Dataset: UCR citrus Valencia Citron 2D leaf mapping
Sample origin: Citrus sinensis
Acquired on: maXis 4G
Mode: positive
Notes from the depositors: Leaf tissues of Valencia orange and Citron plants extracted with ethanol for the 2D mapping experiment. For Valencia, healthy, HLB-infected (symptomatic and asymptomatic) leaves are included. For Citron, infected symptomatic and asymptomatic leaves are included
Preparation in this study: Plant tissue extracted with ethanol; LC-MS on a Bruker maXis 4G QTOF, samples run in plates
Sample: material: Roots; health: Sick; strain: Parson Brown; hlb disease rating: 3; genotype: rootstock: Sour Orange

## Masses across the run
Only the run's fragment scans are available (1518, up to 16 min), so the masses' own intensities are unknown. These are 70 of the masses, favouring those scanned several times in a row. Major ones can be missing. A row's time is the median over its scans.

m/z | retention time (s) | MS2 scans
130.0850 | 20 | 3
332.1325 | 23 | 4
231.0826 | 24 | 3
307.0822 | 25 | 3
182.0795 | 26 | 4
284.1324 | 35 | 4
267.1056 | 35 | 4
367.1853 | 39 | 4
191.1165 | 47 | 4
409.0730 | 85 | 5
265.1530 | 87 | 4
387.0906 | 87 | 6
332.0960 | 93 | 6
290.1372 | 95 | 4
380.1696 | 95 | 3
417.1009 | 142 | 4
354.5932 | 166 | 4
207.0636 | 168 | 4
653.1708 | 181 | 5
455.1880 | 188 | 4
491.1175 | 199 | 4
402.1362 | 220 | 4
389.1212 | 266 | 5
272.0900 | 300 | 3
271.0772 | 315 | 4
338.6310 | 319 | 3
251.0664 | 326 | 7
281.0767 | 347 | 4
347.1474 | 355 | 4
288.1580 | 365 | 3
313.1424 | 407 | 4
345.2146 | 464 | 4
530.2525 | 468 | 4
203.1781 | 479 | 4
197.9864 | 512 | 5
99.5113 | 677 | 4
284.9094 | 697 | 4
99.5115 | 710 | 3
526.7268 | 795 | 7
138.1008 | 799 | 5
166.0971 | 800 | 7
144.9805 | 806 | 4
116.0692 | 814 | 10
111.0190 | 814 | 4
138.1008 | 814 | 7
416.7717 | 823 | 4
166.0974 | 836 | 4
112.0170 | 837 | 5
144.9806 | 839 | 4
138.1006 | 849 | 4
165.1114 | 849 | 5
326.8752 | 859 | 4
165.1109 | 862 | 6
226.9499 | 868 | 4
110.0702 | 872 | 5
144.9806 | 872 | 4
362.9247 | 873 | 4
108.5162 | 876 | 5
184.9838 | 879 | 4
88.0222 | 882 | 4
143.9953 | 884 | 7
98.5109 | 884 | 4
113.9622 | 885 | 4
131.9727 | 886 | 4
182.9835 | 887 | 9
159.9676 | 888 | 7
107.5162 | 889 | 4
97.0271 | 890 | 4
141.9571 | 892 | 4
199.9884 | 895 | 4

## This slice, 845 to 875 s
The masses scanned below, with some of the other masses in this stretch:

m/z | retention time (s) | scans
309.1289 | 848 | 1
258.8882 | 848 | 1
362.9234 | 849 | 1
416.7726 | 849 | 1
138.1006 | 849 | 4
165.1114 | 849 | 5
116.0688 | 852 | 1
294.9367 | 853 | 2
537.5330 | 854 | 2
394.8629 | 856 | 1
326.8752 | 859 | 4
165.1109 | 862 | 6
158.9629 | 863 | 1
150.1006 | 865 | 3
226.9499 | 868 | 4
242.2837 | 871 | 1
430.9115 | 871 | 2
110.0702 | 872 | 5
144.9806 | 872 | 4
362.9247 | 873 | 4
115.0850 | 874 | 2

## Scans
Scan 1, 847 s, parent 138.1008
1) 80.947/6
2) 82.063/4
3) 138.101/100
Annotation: Tentative composition C7H12N3+. A better scan would help confirm this.

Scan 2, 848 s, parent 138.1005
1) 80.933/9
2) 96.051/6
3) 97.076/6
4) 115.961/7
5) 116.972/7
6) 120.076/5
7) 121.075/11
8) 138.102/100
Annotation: Tentative composition C7H12N3+.

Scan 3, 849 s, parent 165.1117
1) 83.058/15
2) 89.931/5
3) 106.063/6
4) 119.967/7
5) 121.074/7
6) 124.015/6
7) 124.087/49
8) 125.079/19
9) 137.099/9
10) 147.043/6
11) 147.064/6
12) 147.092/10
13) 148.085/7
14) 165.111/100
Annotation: The ion is C8H13N4+. A better scan would help confirm this.

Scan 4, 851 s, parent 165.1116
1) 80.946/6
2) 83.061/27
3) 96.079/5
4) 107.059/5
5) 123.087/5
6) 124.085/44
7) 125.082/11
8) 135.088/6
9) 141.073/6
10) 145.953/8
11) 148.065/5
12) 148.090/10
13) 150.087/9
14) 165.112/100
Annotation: Tentative composition C8H13N4+. A better scan would help confirm this.
Assigned peaks:
  165.112 C8H13N4+ (precursor)
  125.082 C5H9N4+ loss of C3H4
  124.085 C6H10N3+ loss of C2H3N
  107.059 C6H7N2+ loss of C2H6N2
  96.079 C6H10N+ loss of C2H3N3
  83.061 C4H7N2+ loss of C4H6N2

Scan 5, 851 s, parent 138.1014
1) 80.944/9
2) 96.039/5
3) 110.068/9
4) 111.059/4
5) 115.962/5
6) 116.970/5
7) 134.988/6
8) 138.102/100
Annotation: The ion is C7H12N3+. A better scan would help confirm this.

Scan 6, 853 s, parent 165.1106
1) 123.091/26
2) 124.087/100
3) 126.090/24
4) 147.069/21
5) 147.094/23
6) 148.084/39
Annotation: Losses from the precursor: NH3 to 148.084. Tentative formulas, best first: C6H14N4Na+ 0.10.

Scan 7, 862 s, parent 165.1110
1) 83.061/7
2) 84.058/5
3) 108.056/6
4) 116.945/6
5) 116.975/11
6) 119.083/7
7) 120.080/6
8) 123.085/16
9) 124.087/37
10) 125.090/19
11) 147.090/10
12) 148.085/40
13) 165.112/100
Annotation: Tentative composition C8H13N4+. A better scan would help confirm this.
Assigned peaks:
  165.112 C8H13N4+ (precursor)
  148.085 C8H10N3+ loss of NH3
  124.087 C6H10N3+ loss of C2H3N
  108.056 C5H6N3+ loss of C3H7N
  83.061 C4H7N2+ loss of C4H6N2

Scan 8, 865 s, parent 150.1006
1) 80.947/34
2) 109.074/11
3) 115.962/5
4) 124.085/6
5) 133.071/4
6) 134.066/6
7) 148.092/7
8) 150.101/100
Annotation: Tentative composition C8H12N3+. A better scan would help confirm this.

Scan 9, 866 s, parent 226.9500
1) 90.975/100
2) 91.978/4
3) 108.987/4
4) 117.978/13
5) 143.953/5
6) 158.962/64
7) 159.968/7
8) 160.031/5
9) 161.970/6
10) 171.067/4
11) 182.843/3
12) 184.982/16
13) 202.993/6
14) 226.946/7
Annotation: Likely salt cluster ion.

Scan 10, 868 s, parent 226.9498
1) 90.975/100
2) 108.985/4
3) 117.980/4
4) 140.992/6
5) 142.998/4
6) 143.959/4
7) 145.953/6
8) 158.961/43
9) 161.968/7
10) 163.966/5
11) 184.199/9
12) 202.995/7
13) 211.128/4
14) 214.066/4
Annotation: Likely salt cluster ion.

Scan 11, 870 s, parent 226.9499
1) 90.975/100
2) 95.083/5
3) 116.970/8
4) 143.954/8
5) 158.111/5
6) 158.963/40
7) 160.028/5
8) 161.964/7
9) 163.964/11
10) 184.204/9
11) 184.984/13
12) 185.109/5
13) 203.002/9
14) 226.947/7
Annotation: Likely salt cluster ion.

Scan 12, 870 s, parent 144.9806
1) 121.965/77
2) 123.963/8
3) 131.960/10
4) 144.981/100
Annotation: Likely inorganic or metal-containing ion.

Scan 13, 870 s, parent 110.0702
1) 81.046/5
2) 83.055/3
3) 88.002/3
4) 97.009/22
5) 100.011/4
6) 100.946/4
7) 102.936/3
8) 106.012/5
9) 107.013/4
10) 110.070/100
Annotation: Tentative composition C5H8N3+.

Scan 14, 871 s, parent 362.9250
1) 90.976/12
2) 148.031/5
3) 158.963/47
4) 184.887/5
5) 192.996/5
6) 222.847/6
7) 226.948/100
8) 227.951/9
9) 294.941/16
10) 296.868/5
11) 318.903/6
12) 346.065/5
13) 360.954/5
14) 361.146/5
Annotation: Likely salt cluster ion.

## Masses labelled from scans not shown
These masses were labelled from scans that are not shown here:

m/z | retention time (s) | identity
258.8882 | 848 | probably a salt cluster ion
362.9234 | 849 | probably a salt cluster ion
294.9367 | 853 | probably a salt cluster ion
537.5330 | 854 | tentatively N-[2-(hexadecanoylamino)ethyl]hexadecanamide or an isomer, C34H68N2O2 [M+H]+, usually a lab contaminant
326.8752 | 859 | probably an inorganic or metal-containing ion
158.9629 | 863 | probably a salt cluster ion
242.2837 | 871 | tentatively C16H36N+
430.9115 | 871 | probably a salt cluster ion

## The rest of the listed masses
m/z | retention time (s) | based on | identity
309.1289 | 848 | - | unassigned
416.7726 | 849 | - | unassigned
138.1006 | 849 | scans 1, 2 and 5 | tentatively C7H12N3+
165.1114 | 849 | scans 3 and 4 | probably C8H13N4+
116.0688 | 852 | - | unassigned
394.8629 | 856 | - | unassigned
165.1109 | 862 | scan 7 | tentatively C8H13N4+
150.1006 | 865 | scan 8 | tentatively C8H12N3+
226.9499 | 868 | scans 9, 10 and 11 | probably a salt cluster ion
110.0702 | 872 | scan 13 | tentatively C5H8N3+
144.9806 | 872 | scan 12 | probably an inorganic or metal-containing ion
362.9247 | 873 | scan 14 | probably a salt cluster ion
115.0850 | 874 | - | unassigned